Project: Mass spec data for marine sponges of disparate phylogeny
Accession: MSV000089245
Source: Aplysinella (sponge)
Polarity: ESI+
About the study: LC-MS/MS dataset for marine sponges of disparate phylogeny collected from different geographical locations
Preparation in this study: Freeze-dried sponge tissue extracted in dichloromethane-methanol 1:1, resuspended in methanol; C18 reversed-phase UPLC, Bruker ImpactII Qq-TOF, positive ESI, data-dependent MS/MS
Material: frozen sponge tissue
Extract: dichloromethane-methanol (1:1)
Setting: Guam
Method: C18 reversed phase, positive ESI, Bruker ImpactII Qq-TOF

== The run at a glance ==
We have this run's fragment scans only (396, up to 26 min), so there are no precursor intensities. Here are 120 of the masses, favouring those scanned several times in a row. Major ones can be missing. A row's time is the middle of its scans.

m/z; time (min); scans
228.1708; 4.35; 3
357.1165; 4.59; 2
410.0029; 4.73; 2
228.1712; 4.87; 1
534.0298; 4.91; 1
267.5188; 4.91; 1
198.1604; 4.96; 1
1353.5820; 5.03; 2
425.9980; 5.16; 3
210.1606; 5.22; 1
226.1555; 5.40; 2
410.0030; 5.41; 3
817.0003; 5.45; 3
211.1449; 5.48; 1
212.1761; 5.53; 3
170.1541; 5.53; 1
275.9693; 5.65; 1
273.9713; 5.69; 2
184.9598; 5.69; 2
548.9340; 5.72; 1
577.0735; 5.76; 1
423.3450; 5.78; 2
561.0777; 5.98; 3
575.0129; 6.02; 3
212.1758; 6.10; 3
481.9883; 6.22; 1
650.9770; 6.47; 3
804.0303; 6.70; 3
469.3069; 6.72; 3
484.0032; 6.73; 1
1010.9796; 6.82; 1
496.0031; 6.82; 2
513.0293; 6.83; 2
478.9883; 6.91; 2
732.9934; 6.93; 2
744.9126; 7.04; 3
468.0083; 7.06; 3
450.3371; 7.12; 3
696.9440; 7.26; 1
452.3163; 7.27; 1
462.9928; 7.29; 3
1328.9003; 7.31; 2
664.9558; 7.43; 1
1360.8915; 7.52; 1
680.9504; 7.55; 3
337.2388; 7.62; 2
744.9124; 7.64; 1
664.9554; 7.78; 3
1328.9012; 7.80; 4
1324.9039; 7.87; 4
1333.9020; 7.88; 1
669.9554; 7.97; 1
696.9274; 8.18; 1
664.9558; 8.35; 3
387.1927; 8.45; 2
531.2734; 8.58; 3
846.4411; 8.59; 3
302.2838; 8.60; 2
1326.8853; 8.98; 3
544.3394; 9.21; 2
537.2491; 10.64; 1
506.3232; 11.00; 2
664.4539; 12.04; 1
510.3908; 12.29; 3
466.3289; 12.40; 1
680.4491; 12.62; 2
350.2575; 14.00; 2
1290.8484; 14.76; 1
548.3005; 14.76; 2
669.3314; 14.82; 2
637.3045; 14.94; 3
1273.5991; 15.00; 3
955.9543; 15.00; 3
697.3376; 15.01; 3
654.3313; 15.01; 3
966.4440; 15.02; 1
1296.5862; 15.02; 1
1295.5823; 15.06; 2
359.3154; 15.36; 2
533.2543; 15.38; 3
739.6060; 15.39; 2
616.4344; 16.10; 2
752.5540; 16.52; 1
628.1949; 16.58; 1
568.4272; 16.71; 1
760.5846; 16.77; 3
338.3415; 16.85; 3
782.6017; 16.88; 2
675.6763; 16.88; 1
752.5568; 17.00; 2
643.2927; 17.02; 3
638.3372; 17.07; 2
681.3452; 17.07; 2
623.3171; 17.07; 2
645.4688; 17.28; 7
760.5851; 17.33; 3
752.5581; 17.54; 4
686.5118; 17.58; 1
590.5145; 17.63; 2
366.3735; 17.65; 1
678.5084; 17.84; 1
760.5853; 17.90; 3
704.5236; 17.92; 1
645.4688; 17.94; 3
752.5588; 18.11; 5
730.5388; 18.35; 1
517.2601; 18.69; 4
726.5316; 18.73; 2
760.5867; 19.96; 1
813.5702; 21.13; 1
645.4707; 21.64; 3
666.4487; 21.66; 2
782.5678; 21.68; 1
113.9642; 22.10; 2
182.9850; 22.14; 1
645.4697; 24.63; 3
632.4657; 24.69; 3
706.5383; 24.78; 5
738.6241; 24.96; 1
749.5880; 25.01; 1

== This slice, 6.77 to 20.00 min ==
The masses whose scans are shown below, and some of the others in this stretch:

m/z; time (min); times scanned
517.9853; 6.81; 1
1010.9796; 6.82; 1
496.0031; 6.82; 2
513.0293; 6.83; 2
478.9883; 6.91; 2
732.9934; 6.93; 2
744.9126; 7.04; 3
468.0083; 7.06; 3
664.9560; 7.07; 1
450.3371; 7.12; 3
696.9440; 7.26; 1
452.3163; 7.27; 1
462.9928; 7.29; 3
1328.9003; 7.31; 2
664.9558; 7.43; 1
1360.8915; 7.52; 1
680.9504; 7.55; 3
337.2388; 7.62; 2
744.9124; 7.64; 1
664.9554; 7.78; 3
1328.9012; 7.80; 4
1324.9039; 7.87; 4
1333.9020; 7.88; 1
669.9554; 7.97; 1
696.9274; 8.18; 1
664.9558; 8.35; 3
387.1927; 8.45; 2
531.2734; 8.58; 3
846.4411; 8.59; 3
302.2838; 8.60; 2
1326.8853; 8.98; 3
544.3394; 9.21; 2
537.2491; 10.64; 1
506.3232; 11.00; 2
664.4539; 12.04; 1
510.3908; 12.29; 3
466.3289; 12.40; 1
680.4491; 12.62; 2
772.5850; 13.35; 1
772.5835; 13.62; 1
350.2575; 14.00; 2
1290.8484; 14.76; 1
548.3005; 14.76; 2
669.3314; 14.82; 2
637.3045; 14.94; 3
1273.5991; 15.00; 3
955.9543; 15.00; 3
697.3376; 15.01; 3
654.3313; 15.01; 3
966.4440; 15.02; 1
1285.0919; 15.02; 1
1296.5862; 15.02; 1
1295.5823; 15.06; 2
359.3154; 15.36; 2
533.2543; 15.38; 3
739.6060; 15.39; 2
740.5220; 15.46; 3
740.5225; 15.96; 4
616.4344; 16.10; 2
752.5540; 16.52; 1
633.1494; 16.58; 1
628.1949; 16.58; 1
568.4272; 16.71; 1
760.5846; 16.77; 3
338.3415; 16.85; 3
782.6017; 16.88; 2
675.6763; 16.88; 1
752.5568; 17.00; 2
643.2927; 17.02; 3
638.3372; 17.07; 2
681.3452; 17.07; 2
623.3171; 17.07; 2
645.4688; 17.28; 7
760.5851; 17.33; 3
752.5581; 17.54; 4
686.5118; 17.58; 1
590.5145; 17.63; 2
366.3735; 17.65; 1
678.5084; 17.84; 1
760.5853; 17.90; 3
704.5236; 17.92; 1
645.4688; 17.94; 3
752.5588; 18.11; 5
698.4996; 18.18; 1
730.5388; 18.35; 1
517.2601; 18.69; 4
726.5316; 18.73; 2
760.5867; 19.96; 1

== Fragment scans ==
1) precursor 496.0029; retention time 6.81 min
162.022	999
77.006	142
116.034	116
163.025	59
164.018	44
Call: Fragments with one fitting formula: 116.034 C4H6NO3+. Tentative formulas, best first: C12H18NO16S2+, score 0.19. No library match.

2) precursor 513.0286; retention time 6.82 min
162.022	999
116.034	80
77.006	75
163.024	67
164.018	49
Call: Fragments with one fitting formula: 116.034 C4H6NO3+. Tentative formulas, best first: C15H17N2O16S+, score 0.14. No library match.

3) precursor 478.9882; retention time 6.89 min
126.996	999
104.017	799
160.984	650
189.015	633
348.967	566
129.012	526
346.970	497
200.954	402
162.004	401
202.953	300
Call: No confident formula. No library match.

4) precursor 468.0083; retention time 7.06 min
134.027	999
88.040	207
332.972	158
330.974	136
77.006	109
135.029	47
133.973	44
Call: Fragments with one fitting formula: 88.040 C3H6NO2+. Tentative formulas, best first: C18H14NO10S2+, score 0.14. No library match.

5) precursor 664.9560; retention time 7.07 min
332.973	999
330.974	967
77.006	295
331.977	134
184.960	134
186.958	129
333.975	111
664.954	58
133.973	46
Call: Reads as inorganic or metal-containing ion.

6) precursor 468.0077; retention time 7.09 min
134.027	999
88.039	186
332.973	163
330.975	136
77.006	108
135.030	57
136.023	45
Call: Fragments with one fitting formula: 88.039 C3H6NO2+. Tentative formulas, best first: C18H14NO10S2+, score 0.16. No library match.

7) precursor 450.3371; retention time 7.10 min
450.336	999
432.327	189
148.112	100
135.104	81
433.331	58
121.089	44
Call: Best ion formula, uncertain: C30H44NO2+.
Assigned peaks: 450.336 precursor | 432.327 C30H42NO+ (H2O lost) | 148.112 C10H14N+

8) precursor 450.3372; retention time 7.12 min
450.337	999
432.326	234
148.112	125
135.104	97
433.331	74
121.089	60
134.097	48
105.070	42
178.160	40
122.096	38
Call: Best ion formula, uncertain: C30H44NO2+.
Assigned peaks: 450.337 precursor | 432.326 C30H42NO+ (H2O lost) | 178.160 C12H20N+ | 148.112 C10H14N+ | 134.097 C9H12N+ | 122.096 C8H12N+ | 105.070 C8H9+

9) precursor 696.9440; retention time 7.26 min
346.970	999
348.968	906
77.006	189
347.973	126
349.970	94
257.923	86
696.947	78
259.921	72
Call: Reads as inorganic or metal-containing ion.

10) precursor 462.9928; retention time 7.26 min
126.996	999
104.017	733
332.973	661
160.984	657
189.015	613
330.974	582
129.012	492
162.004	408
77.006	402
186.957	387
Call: No confident formula. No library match.

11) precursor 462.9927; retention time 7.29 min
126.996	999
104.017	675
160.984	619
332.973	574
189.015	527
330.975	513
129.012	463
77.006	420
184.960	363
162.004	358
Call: No confident formula. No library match.

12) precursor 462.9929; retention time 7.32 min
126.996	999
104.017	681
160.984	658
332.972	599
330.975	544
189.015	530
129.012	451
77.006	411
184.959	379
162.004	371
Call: No confident formula. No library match.

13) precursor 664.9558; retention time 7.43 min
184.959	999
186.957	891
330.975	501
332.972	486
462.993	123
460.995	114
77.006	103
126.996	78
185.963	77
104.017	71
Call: Reads as inorganic or metal-containing ion.

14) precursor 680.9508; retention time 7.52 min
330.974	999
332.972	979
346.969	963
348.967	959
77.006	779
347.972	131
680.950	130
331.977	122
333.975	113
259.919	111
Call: Reads as inorganic or metal-containing ion.

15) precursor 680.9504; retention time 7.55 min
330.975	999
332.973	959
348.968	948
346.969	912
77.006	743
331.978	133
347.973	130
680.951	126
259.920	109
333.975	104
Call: Reads as inorganic or metal-containing ion.

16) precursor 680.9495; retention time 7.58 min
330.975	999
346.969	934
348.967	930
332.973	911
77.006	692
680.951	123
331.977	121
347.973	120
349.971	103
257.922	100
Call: Reads as inorganic or metal-containing ion.

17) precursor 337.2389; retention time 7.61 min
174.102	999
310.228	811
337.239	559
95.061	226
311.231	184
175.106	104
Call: Mass differences fit HCN to 310.228. Fragments with one fitting formula: 95.061 C5H7N2+. Tentative formulas, best first: C21H29N4+, score 0.39. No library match.

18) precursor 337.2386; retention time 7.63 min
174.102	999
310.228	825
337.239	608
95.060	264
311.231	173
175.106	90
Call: Mass differences fit HCN to 310.228. Fragments with one fitting formula: 95.060 C5H7N2+. Tentative formulas, best first: C21H29N4+, score 0.34. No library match.

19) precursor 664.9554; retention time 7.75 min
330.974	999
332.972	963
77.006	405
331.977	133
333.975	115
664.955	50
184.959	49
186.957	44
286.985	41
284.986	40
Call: Reads as inorganic or metal-containing ion.

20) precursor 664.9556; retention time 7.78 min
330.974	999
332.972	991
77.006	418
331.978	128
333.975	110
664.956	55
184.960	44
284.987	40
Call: Reads as inorganic or metal-containing ion.

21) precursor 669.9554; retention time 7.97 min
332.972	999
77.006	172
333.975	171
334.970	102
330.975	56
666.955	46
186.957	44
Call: Reads as inorganic or metal-containing ion.

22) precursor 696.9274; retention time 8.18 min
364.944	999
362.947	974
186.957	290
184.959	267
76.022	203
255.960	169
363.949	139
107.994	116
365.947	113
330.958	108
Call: Reads as inorganic or metal-containing ion.

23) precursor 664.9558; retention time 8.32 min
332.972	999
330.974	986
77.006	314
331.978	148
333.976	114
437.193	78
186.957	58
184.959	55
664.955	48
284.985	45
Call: Reads as inorganic or metal-containing ion.

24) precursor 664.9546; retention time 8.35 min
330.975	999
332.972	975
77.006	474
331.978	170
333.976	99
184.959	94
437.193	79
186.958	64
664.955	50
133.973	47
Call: Reads as inorganic or metal-containing ion.

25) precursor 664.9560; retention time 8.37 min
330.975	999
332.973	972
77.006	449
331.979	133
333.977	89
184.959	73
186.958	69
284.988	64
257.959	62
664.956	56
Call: Reads as inorganic or metal-containing ion.

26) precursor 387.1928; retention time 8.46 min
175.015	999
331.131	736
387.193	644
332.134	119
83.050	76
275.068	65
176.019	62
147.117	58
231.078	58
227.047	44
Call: Best ion formula, uncertain: C19H32O6P+.
Chance of each structure for C19H31O6P [M+H]+: 18% CC(C)(C)c1ccc(OP2(=O)OCC(CO)(CO)CO2)c(C(C)(C)C)c1 (in silico) | 82% not listed
Assigned peaks: 387.193 precursor | 331.131 C15H24O6P+ (C4H8 lost) | 275.068 C11H16O6P+ | 231.078 C10H16O4P+ | 227.047 C10H12O4P+ | 175.015 C6H8O4P+ | 147.117 C11H15+ | 83.050 C5H7O+

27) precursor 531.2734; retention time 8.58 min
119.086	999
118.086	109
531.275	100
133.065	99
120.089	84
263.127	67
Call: Fragments with one fitting formula: 119.086 C9H11+, 118.086 C5H12NO2+. No confident formula. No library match.

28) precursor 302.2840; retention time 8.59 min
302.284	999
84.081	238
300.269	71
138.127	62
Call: Likely formula C21H35N ([M+H]+, ion C21H36N+).
Assigned peaks: 302.284 precursor | 138.127 C9H16N+ | 84.081 C5H10N+

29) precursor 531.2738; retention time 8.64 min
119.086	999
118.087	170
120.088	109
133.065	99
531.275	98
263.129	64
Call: Fragments with one fitting formula: 119.086 C9H11+, 118.087 C5H12NO2+. No confident formula. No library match.

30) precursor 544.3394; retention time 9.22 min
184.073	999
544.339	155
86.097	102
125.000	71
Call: Tentatively the lipid LPC 20:4 (C28H50NO7P, [M+H]+).
Assigned peaks: 544.339 precursor | 184.073 C5H15NO4P+ | 125.000 C2H6O4P+ | 86.097 C5H12N+

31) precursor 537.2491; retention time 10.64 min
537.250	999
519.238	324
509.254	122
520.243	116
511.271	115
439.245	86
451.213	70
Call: Mass differences fit H2O to 519.238, CO to 509.254. Tentative formulas, best first: C31H37O8+, score 0.65. If C31H37O8+: assigned product ions: 519.238 C31H35O7+, 509.254 C30H37O7+, 451.213 C27H31O6+, 439.245 C27H35O5+. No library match.

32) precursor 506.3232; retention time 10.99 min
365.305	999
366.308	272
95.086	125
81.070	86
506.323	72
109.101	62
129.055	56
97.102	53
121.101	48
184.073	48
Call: LPE 20:2, C25H48NO7P, [M+H]+; lysophosphatidylethanolamine by its class-specific fragments.
Assigned peaks: 506.323 precursor | 365.305 C23H41O3+ | 129.055 C6H9O3+ | 121.101 C9H13+ | 109.101 C8H13+ | 97.102 C7H13+ | 95.086 C7H11+ | 81.070 C6H9+

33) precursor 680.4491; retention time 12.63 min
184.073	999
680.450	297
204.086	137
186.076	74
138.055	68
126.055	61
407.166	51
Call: Likely the lipid PS 28:0 (C34H66NO10P, [M+H]+).
Assigned peaks: 680.450 precursor | 204.086 C8H14NO5+ | 184.073 C5H15NO4P+ | 138.055 C7H8NO2+ | 126.055 C6H8NO2+

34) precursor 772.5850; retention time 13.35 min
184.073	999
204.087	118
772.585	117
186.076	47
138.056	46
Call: Likely formula C43H82NO8P ([M+H]+, ion C43H83NO8P+). Likely class: Glycerophospholipids.
Assigned peaks: 772.585 precursor | 204.087 C8H14NO5+ | 184.073 C5H15NO4P+ | 138.056 C7H8NO2+

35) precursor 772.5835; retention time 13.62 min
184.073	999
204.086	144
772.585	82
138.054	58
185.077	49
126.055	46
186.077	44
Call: Composition C43H83NO8P+; not identified further. Likely class: Glycerophospholipids.
Assigned peaks: 772.585 precursor | 204.086 C8H14NO5+ | 184.073 C5H15NO4P+ | 138.054 C7H8NO2+ | 126.055 C6H8NO2+

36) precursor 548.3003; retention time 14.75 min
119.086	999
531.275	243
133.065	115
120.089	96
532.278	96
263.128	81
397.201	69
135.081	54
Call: Likely formula C33H38O6 ([M+NH4]+, ion C33H42NO6+). A better scan would help confirm this.
Assigned peaks: 531.275 C33H39O6+ (NH3 lost) | 397.201 C24H29O5+ | 263.128 C15H19O4+ | 135.081 C9H11O+ | 133.065 C9H9O+ | 119.086 C9H11+

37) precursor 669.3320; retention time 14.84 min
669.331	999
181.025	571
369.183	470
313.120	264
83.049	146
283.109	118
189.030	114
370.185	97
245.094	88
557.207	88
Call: Best ion formula, uncertain: C34H55O9P2+.
Assigned peaks: 669.331 precursor | 557.207 C26H39O9P2+ | 369.183 C19H30O5P+ | 313.120 C15H22O5P+ | 245.094 C11H18O4P+ | 189.030 C7H10O4P+ | 181.025 C5H10O5P+ | 83.049 C5H7O+

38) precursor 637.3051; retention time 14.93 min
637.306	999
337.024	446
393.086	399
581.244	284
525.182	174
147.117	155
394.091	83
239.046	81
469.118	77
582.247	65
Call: Best ion formula, uncertain: C33H51O8P2+.
Chance of each structure for C33H50O8P2 [M+H]+: 47% CC(C)(C)c1ccc(OP2(=O)OCC3(CO2)COP(=O)(Oc2ccc(C(C)(C)C)cc2C(C)(C)C)OC3)c(C(C)(C)C)c1 | 53% not listed
Assigned peaks: 637.306 precursor | 581.244 C29H43O8P2+ (C4H8 lost) | 525.182 C25H35O8P2+ | 469.118 C21H27O8P2+ | 393.086 C15H23O8P2+ | 147.117 C11H15+

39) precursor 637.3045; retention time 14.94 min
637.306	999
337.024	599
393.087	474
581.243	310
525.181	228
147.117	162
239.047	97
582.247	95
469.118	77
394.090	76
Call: Best ion formula, uncertain: C33H51O8P2+.
Assigned peaks: 637.306 precursor | 581.243 C29H43O8P2+ (C4H8 lost) | 525.181 C25H35O8P2+ | 469.118 C21H27O8P2+ | 393.087 C15H23O8P2+ | 239.047 C11H12O4P+ | 147.117 C11H15+

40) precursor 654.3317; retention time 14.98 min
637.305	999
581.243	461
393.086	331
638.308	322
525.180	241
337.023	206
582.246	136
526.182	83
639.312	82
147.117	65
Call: Best ion formula, uncertain: C33H54NO8P2+. The call may need more than this one scan.
Chance of each structure for C33H50O8P2 [M+NH4]+: 30% CC(C)(C)c1ccc(OP2(=O)OCC3(CO2)COP(=O)(Oc2ccc(C(C)(C)C)cc2C(C)(C)C)OC3)c(C(C)(C)C)c1 | 70% not listed
Assigned peaks: 637.305 C33H51O8P2+ (NH3 lost) | 581.243 C29H43O8P2+ (C4H11N lost) | 525.180 C25H35O8P2+ | 393.086 C15H23O8P2+ | 337.023 C11H15O8P2+ | 147.117 C11H15+

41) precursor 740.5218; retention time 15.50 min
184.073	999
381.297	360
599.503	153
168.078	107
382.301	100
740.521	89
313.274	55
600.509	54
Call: Composition C41H75NO8P+; not identified further.
Assigned peaks: 740.521 precursor | 599.503 C39H67O4+ | 381.297 C23H41O4+ | 313.274 C19H37O3+ | 184.073 C5H15NO4P+ | 168.078 C5H15NO3P+

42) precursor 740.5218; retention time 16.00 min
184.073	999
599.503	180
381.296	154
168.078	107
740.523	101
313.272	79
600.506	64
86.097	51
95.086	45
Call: Composition C41H75NO8P+; not identified further. Likely class: Glycerophospholipids.
Assigned peaks: 740.523 precursor | 599.503 C39H67O4+ | 313.272 C19H37O3+ | 184.073 C5H15NO4P+ | 168.078 C5H15NO3P+ | 95.086 C7H11+ | 86.097 C5H12N+

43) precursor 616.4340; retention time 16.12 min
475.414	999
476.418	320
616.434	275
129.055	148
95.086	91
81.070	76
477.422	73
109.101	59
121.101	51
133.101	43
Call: Composition C33H63NO7P+; not identified further. Likely class: Glycerophospholipids.
Assigned peaks: 616.434 precursor | 475.414 C31H55O3+ | 133.101 C10H13+ | 129.055 C6H9O3+ | 121.101 C9H13+ | 109.101 C8H13+ | 95.086 C7H11+ | 81.070 C6H9+

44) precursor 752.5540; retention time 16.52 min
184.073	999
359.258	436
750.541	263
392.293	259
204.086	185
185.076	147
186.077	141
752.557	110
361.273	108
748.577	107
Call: Best ion formula, uncertain: C43H79NO7P+. Likely class: Glycerophospholipids.
Assigned peaks: 752.557 precursor | 361.273 C23H37O3+ | 359.258 C23H35O3+ | 184.073 C5H15NO4P+

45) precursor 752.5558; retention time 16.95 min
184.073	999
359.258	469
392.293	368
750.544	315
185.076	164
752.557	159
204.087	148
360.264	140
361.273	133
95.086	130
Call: Composition C43H79NO7P+; not identified further. Likely class: Glycerophospholipids.
Assigned peaks: 752.557 precursor | 361.273 C23H37O3+ | 359.258 C23H35O3+ | 184.073 C5H15NO4P+ | 95.086 C7H11+

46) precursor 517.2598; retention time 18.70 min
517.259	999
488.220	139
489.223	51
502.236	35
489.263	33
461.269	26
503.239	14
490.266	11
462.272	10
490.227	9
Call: Best ion formula, uncertain: C33H33N4O2+. Likely class: Tetrapyrroles and derivatives.
Chance of each structure for C33H32N4O2 [M+H]+: 44% C=Cc1c(C)c2cc3nc4c5c6[nH]c(cc7nc(cc1[nH]2)C(C)=C7CC)c(C)c6C(=O)C5=C(O)CCC4C3C | 56% not listed
Assigned peaks: 517.259 precursor | 489.263 C32H33N4O+ (CO lost) | 461.269 C31H33N4+ (C2O2 lost)

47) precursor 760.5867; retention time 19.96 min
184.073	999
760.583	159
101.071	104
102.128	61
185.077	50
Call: Likely formula C42H82NO8P ([M+H]+, ion C42H83NO8P+).
Assigned peaks: 760.583 precursor | 184.073 C5H15NO4P+ | 102.128 C6H16N+

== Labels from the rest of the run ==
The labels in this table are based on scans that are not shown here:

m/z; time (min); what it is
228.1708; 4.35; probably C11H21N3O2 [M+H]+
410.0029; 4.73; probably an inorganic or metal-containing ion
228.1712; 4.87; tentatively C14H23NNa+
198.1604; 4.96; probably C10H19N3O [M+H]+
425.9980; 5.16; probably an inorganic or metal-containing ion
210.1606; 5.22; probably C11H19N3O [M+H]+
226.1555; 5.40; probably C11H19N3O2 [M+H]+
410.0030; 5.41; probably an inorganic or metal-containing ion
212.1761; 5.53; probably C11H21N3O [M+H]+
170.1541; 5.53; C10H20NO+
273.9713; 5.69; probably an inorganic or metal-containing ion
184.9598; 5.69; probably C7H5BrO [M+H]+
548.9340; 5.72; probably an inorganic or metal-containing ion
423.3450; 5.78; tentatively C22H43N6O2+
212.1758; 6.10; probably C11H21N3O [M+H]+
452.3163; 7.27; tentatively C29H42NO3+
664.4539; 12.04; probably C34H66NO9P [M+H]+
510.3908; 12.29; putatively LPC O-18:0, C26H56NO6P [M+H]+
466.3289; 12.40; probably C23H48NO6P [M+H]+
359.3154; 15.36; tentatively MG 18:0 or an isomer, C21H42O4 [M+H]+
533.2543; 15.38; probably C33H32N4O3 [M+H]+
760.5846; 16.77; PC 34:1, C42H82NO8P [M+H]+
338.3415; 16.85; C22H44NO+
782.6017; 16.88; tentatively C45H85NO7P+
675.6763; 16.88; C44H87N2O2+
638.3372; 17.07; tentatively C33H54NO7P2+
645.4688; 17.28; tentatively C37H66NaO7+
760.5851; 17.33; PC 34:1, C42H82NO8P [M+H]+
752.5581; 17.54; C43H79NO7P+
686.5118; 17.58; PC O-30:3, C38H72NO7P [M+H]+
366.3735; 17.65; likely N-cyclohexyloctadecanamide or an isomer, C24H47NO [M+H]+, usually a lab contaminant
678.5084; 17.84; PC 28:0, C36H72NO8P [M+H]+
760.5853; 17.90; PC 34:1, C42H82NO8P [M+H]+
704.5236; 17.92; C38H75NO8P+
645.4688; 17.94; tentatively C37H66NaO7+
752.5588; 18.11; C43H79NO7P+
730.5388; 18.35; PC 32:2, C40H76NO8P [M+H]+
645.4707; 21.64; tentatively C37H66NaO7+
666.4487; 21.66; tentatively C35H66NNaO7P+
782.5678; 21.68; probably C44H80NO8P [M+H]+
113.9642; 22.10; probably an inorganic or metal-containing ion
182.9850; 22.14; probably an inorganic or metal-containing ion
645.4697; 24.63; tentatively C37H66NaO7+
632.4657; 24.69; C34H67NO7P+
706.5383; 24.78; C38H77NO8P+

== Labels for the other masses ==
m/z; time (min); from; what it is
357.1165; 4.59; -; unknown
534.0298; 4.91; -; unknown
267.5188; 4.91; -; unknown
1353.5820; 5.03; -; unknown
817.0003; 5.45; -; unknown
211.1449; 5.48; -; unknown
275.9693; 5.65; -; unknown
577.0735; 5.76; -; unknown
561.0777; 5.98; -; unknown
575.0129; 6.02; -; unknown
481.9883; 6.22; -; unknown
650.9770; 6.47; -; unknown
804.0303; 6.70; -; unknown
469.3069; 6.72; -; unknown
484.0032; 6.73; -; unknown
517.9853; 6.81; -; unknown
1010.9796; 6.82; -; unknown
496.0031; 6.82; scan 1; unknown
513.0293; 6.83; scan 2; unknown
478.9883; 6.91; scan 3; unknown
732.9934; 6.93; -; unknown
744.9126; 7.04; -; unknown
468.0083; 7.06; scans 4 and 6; unknown
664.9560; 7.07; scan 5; probably an inorganic or metal-containing ion
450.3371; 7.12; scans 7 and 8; tentatively C30H44NO2+
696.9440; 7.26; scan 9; probably an inorganic or metal-containing ion
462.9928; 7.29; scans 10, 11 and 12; unknown
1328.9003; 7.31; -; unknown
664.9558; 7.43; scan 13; probably an inorganic or metal-containing ion
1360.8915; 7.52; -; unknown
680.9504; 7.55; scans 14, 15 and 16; probably an inorganic or metal-containing ion
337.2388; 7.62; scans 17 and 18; unknown
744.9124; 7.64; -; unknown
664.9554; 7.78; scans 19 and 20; probably an inorganic or metal-containing ion
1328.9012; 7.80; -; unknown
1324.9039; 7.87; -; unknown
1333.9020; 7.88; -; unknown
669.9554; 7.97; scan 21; probably an inorganic or metal-containing ion
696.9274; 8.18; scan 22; probably an inorganic or metal-containing ion
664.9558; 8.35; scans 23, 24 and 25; probably an inorganic or metal-containing ion
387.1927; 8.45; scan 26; tentatively C19H32O6P+
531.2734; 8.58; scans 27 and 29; unknown
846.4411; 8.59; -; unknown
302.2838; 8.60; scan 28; probably C21H35N [M+H]+
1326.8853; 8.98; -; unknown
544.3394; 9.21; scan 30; tentatively LPC 20:4, C28H50NO7P [M+H]+
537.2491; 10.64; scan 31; unknown
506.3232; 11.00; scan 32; LPE 20:2, C25H48NO7P [M+H]+
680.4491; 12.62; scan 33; likely PS 28:0, C34H66NO10P [M+H]+
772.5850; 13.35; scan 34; probably C43H82NO8P [M+H]+
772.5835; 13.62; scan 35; C43H83NO8P+
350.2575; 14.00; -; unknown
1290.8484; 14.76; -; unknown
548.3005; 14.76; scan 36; probably C33H38O6 [M+NH4]+
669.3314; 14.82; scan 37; tentatively C34H55O9P2+
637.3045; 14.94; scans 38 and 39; tentatively C33H51O8P2+
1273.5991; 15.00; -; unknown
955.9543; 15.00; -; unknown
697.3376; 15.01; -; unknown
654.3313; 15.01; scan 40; tentatively C33H54NO8P2+
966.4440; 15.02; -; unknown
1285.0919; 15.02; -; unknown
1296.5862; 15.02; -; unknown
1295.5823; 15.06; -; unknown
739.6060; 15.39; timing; probably [2M+Na]+ of the molecule that gives 359.3154 (tentatively MG 18:0 or an isomer)
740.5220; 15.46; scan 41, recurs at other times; C41H75NO8P+ (perhaps background, or a peak's tail)
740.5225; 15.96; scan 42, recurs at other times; C41H75NO8P+ (perhaps background, or a peak's tail)
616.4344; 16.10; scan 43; C33H63NO7P+
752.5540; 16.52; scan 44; tentatively C43H79NO7P+
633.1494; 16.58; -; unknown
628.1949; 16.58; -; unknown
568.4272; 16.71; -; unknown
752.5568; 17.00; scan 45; C43H79NO7P+
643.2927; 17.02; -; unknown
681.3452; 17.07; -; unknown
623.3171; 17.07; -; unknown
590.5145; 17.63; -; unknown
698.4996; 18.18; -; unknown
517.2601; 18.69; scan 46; tentatively C33H33N4O2+
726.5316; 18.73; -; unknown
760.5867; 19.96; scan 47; probably C42H82NO8P [M+H]+
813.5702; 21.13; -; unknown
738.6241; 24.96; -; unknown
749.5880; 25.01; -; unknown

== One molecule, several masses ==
- At 15.36 min, 2 masses probably come from one molecule, tentatively MG 18:0 or an isomer (C21H42O4): 359.3154 [M+H]+ and 739.6060 [2M+Na]+.